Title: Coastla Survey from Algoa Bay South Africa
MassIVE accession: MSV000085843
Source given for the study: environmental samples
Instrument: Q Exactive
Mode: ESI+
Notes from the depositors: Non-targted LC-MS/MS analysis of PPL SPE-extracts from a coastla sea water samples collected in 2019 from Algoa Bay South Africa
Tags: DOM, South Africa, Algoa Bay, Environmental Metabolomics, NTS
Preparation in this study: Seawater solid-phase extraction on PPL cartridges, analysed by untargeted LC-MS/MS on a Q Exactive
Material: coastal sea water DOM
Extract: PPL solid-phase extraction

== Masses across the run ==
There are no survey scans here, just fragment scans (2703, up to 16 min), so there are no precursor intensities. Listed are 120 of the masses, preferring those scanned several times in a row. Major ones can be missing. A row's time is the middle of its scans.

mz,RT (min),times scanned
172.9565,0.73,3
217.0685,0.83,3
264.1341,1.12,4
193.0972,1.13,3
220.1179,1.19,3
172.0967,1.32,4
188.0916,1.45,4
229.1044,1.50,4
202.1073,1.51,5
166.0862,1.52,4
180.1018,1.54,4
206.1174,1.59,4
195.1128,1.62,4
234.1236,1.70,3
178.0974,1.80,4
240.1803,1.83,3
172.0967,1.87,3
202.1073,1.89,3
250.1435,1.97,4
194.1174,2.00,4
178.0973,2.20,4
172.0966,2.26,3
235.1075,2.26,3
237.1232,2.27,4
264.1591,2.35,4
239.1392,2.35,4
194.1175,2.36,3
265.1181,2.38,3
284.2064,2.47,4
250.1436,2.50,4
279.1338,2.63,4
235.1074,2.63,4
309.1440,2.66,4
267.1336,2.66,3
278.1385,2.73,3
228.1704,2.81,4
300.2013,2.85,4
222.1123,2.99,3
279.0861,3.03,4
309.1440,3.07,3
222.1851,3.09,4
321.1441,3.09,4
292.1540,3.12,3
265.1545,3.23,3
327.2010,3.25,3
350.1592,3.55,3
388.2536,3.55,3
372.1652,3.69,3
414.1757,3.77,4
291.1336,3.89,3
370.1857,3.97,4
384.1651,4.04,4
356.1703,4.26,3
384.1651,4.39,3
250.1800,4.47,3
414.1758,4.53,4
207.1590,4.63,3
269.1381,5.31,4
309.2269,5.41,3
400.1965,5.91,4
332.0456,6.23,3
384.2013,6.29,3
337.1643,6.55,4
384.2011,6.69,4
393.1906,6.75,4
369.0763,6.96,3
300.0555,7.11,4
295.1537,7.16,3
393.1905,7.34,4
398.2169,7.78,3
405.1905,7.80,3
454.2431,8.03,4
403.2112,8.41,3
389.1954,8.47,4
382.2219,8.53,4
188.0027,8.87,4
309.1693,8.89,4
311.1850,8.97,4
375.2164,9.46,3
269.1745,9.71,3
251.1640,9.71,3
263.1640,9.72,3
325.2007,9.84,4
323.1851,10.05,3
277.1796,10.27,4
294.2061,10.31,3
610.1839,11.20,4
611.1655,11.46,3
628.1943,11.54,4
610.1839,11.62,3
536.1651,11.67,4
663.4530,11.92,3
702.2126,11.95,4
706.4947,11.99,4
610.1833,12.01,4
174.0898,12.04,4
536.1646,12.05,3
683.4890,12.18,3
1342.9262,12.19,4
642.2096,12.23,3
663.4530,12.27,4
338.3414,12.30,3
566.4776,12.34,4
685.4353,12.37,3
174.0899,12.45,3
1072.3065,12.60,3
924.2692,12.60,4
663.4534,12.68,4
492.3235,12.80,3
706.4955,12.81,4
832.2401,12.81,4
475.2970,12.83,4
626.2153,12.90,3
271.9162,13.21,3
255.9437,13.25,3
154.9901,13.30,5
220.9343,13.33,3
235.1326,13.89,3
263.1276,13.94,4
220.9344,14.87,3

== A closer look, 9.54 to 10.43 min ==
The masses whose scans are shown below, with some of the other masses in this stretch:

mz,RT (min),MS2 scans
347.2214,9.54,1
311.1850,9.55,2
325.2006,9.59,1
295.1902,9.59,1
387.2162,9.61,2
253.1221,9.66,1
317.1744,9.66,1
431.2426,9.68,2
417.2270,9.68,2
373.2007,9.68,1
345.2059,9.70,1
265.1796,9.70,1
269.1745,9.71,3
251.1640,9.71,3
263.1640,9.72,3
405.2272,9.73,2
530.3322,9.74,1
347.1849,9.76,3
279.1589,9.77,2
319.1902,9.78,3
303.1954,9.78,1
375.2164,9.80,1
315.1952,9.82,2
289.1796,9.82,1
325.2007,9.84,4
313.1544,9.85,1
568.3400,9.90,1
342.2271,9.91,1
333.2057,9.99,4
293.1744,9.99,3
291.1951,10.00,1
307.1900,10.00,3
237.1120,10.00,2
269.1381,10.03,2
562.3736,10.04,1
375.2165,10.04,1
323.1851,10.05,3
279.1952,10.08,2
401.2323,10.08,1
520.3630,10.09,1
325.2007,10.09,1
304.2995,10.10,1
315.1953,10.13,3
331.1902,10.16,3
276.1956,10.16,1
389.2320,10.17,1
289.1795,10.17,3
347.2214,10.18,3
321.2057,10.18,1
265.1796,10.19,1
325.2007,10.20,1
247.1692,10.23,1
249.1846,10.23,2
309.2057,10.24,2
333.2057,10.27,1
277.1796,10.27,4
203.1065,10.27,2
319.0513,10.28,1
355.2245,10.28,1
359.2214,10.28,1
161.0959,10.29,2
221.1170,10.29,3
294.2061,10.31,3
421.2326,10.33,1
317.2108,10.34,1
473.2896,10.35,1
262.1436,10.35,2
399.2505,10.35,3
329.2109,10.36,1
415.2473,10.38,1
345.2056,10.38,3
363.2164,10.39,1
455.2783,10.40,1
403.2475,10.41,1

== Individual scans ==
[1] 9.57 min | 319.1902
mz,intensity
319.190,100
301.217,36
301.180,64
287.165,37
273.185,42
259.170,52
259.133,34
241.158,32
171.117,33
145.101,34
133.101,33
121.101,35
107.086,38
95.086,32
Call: Ion formula C19H27O4+; adduct and structure open.
Annotated peaks: 319.190 C19H27O4+ precursor | 301.180 C19H25O3+ | 287.165 C18H23O3+ | 273.185 C18H25O2+ | 259.170 C17H23O2+ | 259.133 C16H19O3+ | 241.158 C17H21O+ | 171.117 C13H15+ | 107.086 C8H11+ | 95.086 C7H11+

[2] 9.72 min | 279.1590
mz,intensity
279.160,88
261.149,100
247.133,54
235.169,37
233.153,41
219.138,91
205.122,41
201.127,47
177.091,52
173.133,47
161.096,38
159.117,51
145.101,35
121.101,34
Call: Ion C16H23O4+, likely [M+H]+ of C16H22O4; structure open.
Annotated peaks: 279.160 C16H23O4+ precursor | 261.149 C16H21O3+ | 247.133 C15H19O3+ | 235.169 C15H23O2+ | 233.153 C15H21O2+ | 219.138 C14H19O2+ | 205.122 C13H17O2+ | 201.127 C14H17O+ | 177.091 C11H13O2+ | 173.133 C13H17+

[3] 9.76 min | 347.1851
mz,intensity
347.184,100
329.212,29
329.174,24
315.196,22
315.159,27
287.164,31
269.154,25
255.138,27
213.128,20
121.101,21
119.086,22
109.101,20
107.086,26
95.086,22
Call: Ion formula C20H27O5+; adduct and structure open.
Annotated peaks: 347.184 C20H27O5+ precursor | 329.174 C20H25O4+ | 315.159 C19H23O4+ | 287.164 C18H23O3+ | 269.154 C18H21O2+ | 255.138 C17H19O2+ | 213.128 C15H17O+ | 119.086 C9H11+ | 109.101 C8H13+ | 107.086 C8H11+ | 95.086 C7H11+

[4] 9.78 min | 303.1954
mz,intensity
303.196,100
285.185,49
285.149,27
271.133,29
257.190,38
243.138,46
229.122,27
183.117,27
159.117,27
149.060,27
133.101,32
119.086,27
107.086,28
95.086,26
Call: Ion formula C19H27O3+; adduct and structure open.
Annotated peaks: 303.196 C19H27O3+ precursor | 285.185 C19H25O2+ | 257.190 C18H25O+ | 243.138 C16H19O2+ | 229.122 C15H17O2+ | 183.117 C14H15+ | 149.060 C9H9O2+ | 119.086 C9H11+ | 107.086 C8H11+ | 95.086 C7H11+

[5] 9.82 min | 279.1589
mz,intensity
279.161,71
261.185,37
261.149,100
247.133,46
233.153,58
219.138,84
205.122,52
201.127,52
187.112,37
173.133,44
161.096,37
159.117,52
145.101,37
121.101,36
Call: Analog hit: Eremofortin B | CC(C)=C1CC2(C)C(=CC1=O)C1OC1C(O)C2C | [M+H]+ | delta +30.0106 | +CH2O. Likely C16H22O4, observed as [M+H]+. Treat the relationship as a lead only.
Annotated peaks: 279.161 C16H23O4+ precursor | 261.149 C16H21O3+ | 233.153 C15H21O2+ | 219.138 C14H19O2+ | 205.122 C13H17O2+ | 201.127 C14H17O+ | 187.112 C13H15O+ | 173.133 C13H17+

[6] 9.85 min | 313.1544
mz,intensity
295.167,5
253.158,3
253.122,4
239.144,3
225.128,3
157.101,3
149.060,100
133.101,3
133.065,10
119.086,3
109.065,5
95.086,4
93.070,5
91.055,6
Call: Ion C18H21N2O3+, likely [M+H]+ of C18H20N2O3; structure open. Class: Benzene and substituted derivatives.
Annotated peaks: 253.122 C17H17O2+ | 149.060 C9H9O2+ | 133.065 C9H9O+ | 109.065 C7H9O+ | 93.070 C7H9+ | 91.055 C7H7+

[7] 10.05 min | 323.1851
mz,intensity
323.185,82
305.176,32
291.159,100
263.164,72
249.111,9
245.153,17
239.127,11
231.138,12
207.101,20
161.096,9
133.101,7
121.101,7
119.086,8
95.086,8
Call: Ion C18H27O5+, likely [M+H]+ of C18H26O5; structure open.
Annotated peaks: 323.185 C18H27O5+ precursor | 305.176 C18H25O4+ | 291.159 C17H23O4+ | 263.164 C16H23O3+ | 245.153 C16H21O2+ | 239.127 C13H19O4+ | 231.138 C15H19O2+ | 207.101 C12H15O3+ | 119.086 C9H11+ | 95.086 C7H11+

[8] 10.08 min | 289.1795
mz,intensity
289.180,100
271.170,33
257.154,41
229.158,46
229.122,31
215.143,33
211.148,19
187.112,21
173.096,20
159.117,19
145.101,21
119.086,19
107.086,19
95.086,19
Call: Ion formula C18H25O3+; adduct and structure open.
Annotated peaks: 289.180 C18H25O3+ precursor | 271.170 C18H23O2+ | 257.154 C17H21O2+ | 229.158 C16H21O+ | 229.122 C15H17O2+ | 215.143 C15H19O+ | 211.148 C16H19+ | 187.112 C13H15O+ | 119.086 C9H11+ | 107.086 C8H11+ | 95.086 C7H11+

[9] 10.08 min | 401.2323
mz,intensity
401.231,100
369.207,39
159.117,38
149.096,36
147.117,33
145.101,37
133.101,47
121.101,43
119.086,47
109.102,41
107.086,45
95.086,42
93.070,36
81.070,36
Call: Ion formula C24H33O5+; adduct and structure open.
Annotated peaks: 401.231 C24H33O5+ precursor | 369.207 C23H29O4+ | 147.117 C11H15+ | 119.086 C9H11+ | 109.102 C8H13+ | 107.086 C8H11+ | 95.086 C7H11+ | 93.070 C7H9+ | 81.070 C6H9+

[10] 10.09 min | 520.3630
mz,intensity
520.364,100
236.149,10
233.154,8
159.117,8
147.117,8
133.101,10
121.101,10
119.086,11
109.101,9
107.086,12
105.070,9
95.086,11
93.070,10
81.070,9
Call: lyso-DGTS or lyso-DGTA betaine lipid; LDGTS 20:5; C30H49NO6; [M+H]+.
Annotated peaks: 520.364 C30H50NO6+ precursor | 236.149 C10H22NO5+ | 233.154 C15H21O2+ | 147.117 C11H15+ | 119.086 C9H11+ | 109.101 C8H13+ | 107.086 C8H11+ | 105.070 C8H9+ | 95.086 C7H11+ | 93.070 C7H9+ | 81.070 C6H9+

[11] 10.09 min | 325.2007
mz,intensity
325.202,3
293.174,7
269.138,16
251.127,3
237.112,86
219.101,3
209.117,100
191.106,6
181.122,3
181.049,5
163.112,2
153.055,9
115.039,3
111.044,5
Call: Ion formula probably C18H29O5+.
Annotated peaks: 325.202 C18H29O5+ precursor | 293.174 C17H25O4+ | 269.138 C14H21O5+ | 237.112 C13H17O4+ | 209.117 C12H17O3+ | 191.106 C12H15O2+ | 181.049 C9H9O4+ | 153.055 C8H9O3+ | 111.044 C6H7O2+

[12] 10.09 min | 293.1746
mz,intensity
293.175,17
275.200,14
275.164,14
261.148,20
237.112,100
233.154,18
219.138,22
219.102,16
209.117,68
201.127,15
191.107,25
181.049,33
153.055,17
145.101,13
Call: Ion formula C17H25O4+; adduct and structure open.
Annotated peaks: 293.175 C17H25O4+ precursor | 275.164 C17H23O3+ | 261.148 C16H21O3+ | 237.112 C13H17O4+ | 233.154 C15H21O2+ | 219.138 C14H19O2+ | 219.102 C13H15O3+ | 209.117 C12H17O3+ | 201.127 C14H17O+ | 191.107 C12H15O2+ | 181.049 C9H9O4+ | 153.055 C8H9O3+

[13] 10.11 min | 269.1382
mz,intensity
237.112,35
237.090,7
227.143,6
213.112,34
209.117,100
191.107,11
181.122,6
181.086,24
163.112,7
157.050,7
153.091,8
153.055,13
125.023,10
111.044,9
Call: Ion formula C14H21O5+; adduct and structure open.
Annotated peaks: 237.112 C13H17O4+ | 213.112 C11H17O4+ | 209.117 C12H17O3+ | 191.107 C12H15O2+ | 181.122 C11H17O2+ | 181.086 C10H13O3+ | 163.112 C11H15O+ | 157.050 C7H9O4+ | 153.091 C9H13O2+ | 153.055 C8H9O3+ | 125.023 C6H5O3+ | 111.044 C6H7O2+

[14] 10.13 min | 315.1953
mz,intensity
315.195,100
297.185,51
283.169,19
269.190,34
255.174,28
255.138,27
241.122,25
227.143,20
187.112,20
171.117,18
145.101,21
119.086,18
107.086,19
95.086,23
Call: Ion formula C20H27O3+; adduct and structure open.
Annotated peaks: 315.195 C20H27O3+ precursor | 297.185 C20H25O2+ | 283.169 C19H23O2+ | 269.190 C19H25O+ | 255.174 C18H23O+ | 255.138 C17H19O2+ | 241.122 C16H17O2+ | 227.143 C16H19O+ | 187.112 C13H15O+ | 171.117 C13H15+ | 119.086 C9H11+ | 107.086 C8H11+ | 95.086 C7H11+

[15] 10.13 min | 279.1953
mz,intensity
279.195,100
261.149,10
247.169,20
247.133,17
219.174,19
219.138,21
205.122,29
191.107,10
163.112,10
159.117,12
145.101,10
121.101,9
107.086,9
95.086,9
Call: Ion formula C17H27O3+; adduct and structure open.
Annotated peaks: 279.195 C17H27O3+ precursor | 247.169 C16H23O2+ | 219.174 C15H23O+ | 219.138 C14H19O2+ | 205.122 C13H17O2+ | 191.107 C12H15O2+ | 163.112 C11H15O+ | 107.086 C8H11+ | 95.086 C7H11+

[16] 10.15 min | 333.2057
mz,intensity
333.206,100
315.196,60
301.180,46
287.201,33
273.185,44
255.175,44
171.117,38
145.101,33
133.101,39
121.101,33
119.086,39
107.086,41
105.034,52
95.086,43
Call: Ion formula C20H29O4+; adduct and structure open.
Annotated peaks: 333.206 C20H29O4+ precursor | 315.196 C20H27O3+ | 301.180 C19H25O3+ | 287.201 C19H27O2+ | 273.185 C18H25O2+ | 255.175 C18H23O+ | 171.117 C13H15+ | 119.086 C9H11+ | 107.086 C8H11+ | 105.034 C7H5O+ | 95.086 C7H11+

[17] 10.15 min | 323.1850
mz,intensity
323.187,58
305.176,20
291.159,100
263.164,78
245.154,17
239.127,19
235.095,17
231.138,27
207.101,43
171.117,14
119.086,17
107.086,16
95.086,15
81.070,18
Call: Ion C18H27O5+, likely [M+H]+ of C18H26O5; structure open.
Annotated peaks: 323.187 C18H27O5+ precursor | 305.176 C18H25O4+ | 291.159 C17H23O4+ | 263.164 C16H23O3+ | 245.154 C16H21O2+ | 231.138 C15H19O2+ | 207.101 C12H15O3+ | 171.117 C13H15+ | 119.086 C9H11+ | 107.086 C8H11+ | 95.086 C7H11+ | 81.070 C6H9+

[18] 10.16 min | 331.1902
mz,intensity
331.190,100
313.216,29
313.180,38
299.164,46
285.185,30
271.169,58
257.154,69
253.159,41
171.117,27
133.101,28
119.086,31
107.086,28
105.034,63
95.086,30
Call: Ion formula C20H27O4+; adduct and structure open.
Annotated peaks: 331.190 C20H27O4+ precursor | 313.180 C20H25O3+ | 299.164 C19H23O3+ | 285.185 C19H25O2+ | 271.169 C18H23O2+ | 257.154 C17H21O2+ | 253.159 C18H21O+ | 171.117 C13H15+ | 119.086 C9H11+ | 107.086 C8H11+ | 105.034 C7H5O+ | 95.086 C7H11+

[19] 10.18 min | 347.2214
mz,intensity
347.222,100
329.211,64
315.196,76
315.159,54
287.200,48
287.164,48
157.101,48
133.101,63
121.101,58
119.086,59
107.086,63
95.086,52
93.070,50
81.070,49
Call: Ion formula C21H31O4+; adduct and structure open.
Annotated peaks: 347.222 C21H31O4+ precursor | 329.211 C21H29O3+ | 315.196 C20H27O3+ | 287.200 C19H27O2+ | 287.164 C18H23O3+ | 157.101 C12H13+ | 119.086 C9H11+ | 107.086 C8H11+ | 95.086 C7H11+ | 93.070 C7H9+ | 81.070 C6H9+

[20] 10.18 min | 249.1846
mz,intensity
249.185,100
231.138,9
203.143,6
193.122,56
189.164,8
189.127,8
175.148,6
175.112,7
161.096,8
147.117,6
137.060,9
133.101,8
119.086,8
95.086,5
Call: Ion formula C16H25O2+; adduct and structure open.
Annotated peaks: 249.185 C16H25O2+ precursor | 203.143 C14H19O+ | 193.122 C12H17O2+ | 189.164 C14H21+ | 189.127 C13H17O+ | 175.148 C13H19+ | 175.112 C12H15O+ | 147.117 C11H15+ | 137.060 C8H9O2+ | 119.086 C9H11+ | 95.086 C7H11+

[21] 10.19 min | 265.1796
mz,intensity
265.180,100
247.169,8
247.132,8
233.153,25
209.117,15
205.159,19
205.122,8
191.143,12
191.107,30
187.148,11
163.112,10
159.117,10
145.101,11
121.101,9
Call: Ion formula C16H25O3+; adduct and structure open.
Annotated peaks: 265.180 C16H25O3+ precursor | 247.169 C16H23O2+ | 233.153 C15H21O2+ | 209.117 C12H17O3+ | 205.159 C14H21O+ | 205.122 C13H17O2+ | 191.143 C13H19O+ | 191.107 C12H15O2+ | 187.148 C14H19+ | 163.112 C11H15O+

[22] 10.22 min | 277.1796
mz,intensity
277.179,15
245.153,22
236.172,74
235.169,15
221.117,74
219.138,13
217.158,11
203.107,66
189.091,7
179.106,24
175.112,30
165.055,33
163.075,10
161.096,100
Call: Ion formula C17H25O3+; adduct and structure open.
Annotated peaks: 277.179 C17H25O3+ precursor | 245.153 C16H21O2+ | 235.169 C15H23O2+ | 221.117 C13H17O3+ | 219.138 C14H19O2+ | 217.158 C15H21O+ | 203.107 C13H15O2+ | 189.091 C12H13O2+ | 179.106 C11H15O2+ | 175.112 C12H15O+ | 165.055 C9H9O3+ | 163.075 C10H11O2+

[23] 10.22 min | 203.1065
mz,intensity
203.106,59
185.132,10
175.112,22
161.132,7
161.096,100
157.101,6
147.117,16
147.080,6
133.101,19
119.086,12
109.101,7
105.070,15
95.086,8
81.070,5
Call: Ion formula C13H15O2+; adduct and structure open.
Annotated peaks: 203.106 C13H15O2+ precursor | 175.112 C12H15O+ | 157.101 C12H13+ | 147.117 C11H15+ | 147.080 C10H11O+ | 119.086 C9H11+ | 105.070 C8H9+ | 95.086 C7H11+ | 81.070 C6H9+

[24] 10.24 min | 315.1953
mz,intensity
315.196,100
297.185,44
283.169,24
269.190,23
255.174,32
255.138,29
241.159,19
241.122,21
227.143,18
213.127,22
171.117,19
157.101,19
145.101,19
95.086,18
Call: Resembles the [M+H-2H2O]+ spectrum of 7-hydroxy-10-(hydroxymethyl)-4,8,11,15-tetramethylbicyclo[11.2.0]pentadeca-4,8,14-trien-6-one (CC1=CC(=O)C(O)C(C)=CC(CO)C(C)CC2C=C(C)C2CC1, m/z 283.2056); the precursor differs by +O2. That gives C20H27O3+. The scaffold is a hypothesis.
Annotated peaks: 315.196 C20H27O3+ precursor | 297.185 C20H25O2+ | 255.138 C17H19O2+ | 241.159 C17H21O+ | 241.122 C16H17O2+ | 227.143 C16H19O+ | 213.127 C15H17O+ | 171.117 C13H15+ | 157.101 C12H13+ | 95.086 C7H11+

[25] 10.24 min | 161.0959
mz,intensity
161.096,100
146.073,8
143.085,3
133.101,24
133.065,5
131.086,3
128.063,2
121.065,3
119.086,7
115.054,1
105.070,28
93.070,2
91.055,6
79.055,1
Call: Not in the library, but it fragments like 4-Phenyl-3-buten-2-one (CC(=O)C=Cc1ccccc1) offset by +14.0157 = +CH2. Likely C11H12O, observed as [M+H]+. Reads as one more CH2 (methylated form or homolog). The formula is firmer than the structure.
Annotated peaks: 146.073 C10H10O+• | 143.085 C11H11+ | 131.086 C10H11+ | 121.065 C8H9O+ | 119.086 C9H11+ | 115.054 C9H7+ | 105.070 C8H9+ | 93.070 C7H9+ | 91.055 C7H7+ | 79.055 C6H7+

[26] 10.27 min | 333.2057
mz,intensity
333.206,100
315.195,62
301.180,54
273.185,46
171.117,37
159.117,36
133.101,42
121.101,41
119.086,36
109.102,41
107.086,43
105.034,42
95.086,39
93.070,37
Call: Ion formula C20H29O4+; adduct and structure open.
Annotated peaks: 333.206 C20H29O4+ precursor | 315.195 C20H27O3+ | 301.180 C19H25O3+ | 273.185 C18H25O2+ | 171.117 C13H15+ | 119.086 C9H11+ | 109.102 C8H13+ | 107.086 C8H11+ | 105.034 C7H5O+ | 95.086 C7H11+ | 93.070 C7H9+

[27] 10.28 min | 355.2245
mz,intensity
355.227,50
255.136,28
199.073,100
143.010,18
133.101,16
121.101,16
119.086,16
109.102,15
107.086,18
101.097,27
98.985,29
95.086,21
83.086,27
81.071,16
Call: Ion formula probably C23H31O3+.
Annotated peaks: 355.227 C23H31O3+ precursor | 119.086 C9H11+ | 109.102 C8H13+ | 107.086 C8H11+ | 101.097 C6H13O+ | 95.086 C7H11+ | 83.086 C6H11+ | 81.071 C6H9+

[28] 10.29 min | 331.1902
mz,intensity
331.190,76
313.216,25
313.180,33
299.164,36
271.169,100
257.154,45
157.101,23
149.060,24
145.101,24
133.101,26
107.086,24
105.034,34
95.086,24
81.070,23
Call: Ion formula C20H27O4+; adduct and structure open.
Annotated peaks: 331.190 C20H27O4+ precursor | 313.180 C20H25O3+ | 299.164 C19H23O3+ | 271.169 C18H23O2+ | 257.154 C17H21O2+ | 157.101 C12H13+ | 149.060 C9H9O2+ | 107.086 C8H11+ | 105.034 C7H5O+ | 95.086 C7H11+ | 81.070 C6H9+

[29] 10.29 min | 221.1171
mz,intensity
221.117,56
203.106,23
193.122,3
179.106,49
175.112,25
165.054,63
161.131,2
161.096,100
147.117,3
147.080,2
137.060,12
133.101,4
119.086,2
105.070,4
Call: Ion formula C13H17O3+; adduct and structure open.
Annotated peaks: 221.117 C13H17O3+ precursor | 203.106 C13H15O2+ | 179.106 C11H15O2+ | 175.112 C12H15O+ | 165.054 C9H9O3+ | 137.060 C8H9O2+

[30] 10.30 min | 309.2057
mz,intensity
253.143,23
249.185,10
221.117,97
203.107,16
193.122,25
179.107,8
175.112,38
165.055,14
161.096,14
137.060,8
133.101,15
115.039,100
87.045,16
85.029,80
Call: Ion C18H29O4+, likely [M+H]+ of C18H28O4; structure open.
Annotated peaks: 253.143 C14H21O4+ | 249.185 C16H25O2+ | 221.117 C13H17O3+ | 193.122 C12H17O2+ | 179.107 C11H15O2+ | 175.112 C12H15O+ | 165.055 C9H9O3+ | 137.060 C8H9O2+ | 115.039 C5H7O3+ | 87.045 C4H7O2+ | 85.029 C4H5O2+

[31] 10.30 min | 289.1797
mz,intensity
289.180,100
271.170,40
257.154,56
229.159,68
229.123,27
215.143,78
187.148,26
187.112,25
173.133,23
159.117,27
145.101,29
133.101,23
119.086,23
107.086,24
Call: Ion formula C18H25O3+; adduct and structure open.
Annotated peaks: 289.180 C18H25O3+ precursor | 271.170 C18H23O2+ | 257.154 C17H21O2+ | 229.159 C16H21O+ | 229.123 C15H17O2+ | 215.143 C15H19O+ | 187.148 C14H19+ | 187.112 C13H15O+ | 173.133 C13H17+ | 119.086 C9H11+ | 107.086 C8H11+

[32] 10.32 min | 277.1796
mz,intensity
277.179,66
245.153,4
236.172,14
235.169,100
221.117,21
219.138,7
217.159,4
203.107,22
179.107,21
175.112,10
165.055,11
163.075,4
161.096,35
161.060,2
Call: Ion formula C17H25O3+; adduct and structure open.
Annotated peaks: 277.179 C17H25O3+ precursor | 235.169 C15H23O2+ | 221.117 C13H17O3+ | 219.138 C14H19O2+ | 203.107 C13H15O2+ | 179.107 C11H15O2+ | 175.112 C12H15O+ | 165.055 C9H9O3+ | 163.075 C10H11O2+

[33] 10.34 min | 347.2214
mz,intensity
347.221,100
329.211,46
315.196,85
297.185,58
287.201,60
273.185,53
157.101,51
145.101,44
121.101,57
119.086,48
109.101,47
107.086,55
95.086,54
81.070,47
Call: Ion formula C21H31O4+; adduct and structure open.
Annotated peaks: 347.221 C21H31O4+ precursor | 329.211 C21H29O3+ | 315.196 C20H27O3+ | 297.185 C20H25O2+ | 287.201 C19H27O2+ | 273.185 C18H25O2+ | 157.101 C12H13+ | 119.086 C9H11+ | 109.101 C8H13+ | 107.086 C8H11+ | 95.086 C7H11+ | 81.070 C6H9+

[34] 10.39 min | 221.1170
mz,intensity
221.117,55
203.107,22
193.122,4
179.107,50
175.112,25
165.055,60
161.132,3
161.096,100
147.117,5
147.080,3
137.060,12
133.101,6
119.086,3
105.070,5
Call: Ion formula C13H17O3+; adduct and structure open.
Annotated peaks: 221.117 C13H17O3+ precursor | 203.107 C13H15O2+ | 179.107 C11H15O2+ | 175.112 C12H15O+ | 165.055 C9H9O3+ | 147.117 C11H15+ | 137.060 C8H9O2+ | 105.070 C8H9+

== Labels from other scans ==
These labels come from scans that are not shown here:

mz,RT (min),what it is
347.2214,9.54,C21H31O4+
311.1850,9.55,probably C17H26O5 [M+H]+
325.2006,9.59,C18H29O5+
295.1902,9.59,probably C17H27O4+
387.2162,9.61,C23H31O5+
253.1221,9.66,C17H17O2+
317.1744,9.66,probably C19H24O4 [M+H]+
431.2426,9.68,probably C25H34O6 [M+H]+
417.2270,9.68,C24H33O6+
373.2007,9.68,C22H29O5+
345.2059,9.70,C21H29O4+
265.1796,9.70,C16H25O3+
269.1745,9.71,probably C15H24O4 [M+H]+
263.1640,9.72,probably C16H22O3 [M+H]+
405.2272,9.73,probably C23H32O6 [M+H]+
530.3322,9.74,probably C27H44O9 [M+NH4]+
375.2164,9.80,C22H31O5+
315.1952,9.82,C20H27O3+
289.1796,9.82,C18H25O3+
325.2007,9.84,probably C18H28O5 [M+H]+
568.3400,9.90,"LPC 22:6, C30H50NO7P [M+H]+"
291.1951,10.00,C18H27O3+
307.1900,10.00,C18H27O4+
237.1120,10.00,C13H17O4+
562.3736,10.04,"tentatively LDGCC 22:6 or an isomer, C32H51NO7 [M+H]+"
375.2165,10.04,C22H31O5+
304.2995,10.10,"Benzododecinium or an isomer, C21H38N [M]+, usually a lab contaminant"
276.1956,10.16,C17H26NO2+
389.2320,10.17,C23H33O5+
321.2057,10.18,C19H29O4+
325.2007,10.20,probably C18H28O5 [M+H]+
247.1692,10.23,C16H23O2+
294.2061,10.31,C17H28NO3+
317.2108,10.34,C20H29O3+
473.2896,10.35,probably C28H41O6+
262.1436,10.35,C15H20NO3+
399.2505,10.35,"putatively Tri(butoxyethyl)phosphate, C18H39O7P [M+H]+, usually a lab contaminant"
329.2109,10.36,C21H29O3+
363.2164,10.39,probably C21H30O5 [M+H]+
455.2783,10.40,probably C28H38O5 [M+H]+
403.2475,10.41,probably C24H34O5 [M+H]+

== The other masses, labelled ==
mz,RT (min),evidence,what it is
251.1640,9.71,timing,probably [M+H-H2O]+ of the molecule that gives 269.1745 (C15H24O4)
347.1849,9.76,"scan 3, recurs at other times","C20H27O5+ (perhaps background, or a peak's tail)"
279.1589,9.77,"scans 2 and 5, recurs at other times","probably C16H22O4 [M+H]+ (perhaps background, or a peak's tail)"
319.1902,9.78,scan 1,C19H27O4+
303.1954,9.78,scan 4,C19H27O3+
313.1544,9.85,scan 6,probably C18H20N2O3 [M+H]+
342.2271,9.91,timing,probably [M+NH4]+ of the molecule that gives 325.2007 (C18H28O5)
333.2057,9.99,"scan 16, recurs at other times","C20H29O4+ (perhaps background, or a peak's tail)"
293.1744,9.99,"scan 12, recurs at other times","C17H25O4+ (perhaps background, or a peak's tail)"
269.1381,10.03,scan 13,C14H21O5+
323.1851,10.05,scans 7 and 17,probably C18H26O5 [M+H]+
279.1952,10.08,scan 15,C17H27O3+
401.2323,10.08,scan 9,C24H33O5+
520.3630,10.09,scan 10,"LDGTS 20:5, C30H49NO6 [M+H]+"
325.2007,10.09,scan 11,tentatively C18H29O5+
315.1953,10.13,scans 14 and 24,C20H27O3+
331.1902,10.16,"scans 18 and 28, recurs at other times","C20H27O4+ (perhaps background, or a peak's tail)"
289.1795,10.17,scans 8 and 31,C18H25O3+
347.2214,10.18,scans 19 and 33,C21H31O4+
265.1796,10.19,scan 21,C16H25O3+
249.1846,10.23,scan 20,C16H25O2+
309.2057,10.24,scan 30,probably C18H28O4 [M+H]+
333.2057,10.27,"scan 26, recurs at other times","C20H29O4+ (perhaps background, or a peak's tail)"
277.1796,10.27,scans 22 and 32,C17H25O3+
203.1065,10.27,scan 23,C13H15O2+
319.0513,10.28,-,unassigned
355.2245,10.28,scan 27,tentatively C23H31O3+
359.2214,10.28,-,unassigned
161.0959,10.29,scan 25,probably C11H12O [M+H]+
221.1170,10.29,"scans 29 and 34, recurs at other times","C13H17O3+ (perhaps background, or a peak's tail)"
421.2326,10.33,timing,"probably [M+Na]+ of the molecule that gives 399.2505 (putatively Tri(butoxyethyl)phosphate), usually a lab contaminant"
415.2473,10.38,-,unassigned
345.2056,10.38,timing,probably [M+H-H2O]+ of the molecule that gives 363.2164 (C21H30O5)

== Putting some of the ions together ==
- At 9.71 min, 2 masses probably come from one molecule, C15H24O4: 269.1745 [M+H]+ and 251.1640 [M+H-H2O]+.
- At 9.84 min, 2 masses probably come from one molecule, C18H28O5: 325.2007 [M+H]+ and 342.2271 [M+NH4]+.
- At 10.35 min, 2 masses probably come from one molecule, putatively Tri(butoxyethyl)phosphate (C18H39O7P), usually a lab contaminant: 399.2505 [M+H]+ and 421.2326 [M+Na]+.
- At 10.39 min, 2 masses probably come from one molecule, C21H30O5: 363.2164 [M+H]+ and 345.2056 [M+H-H2O]+.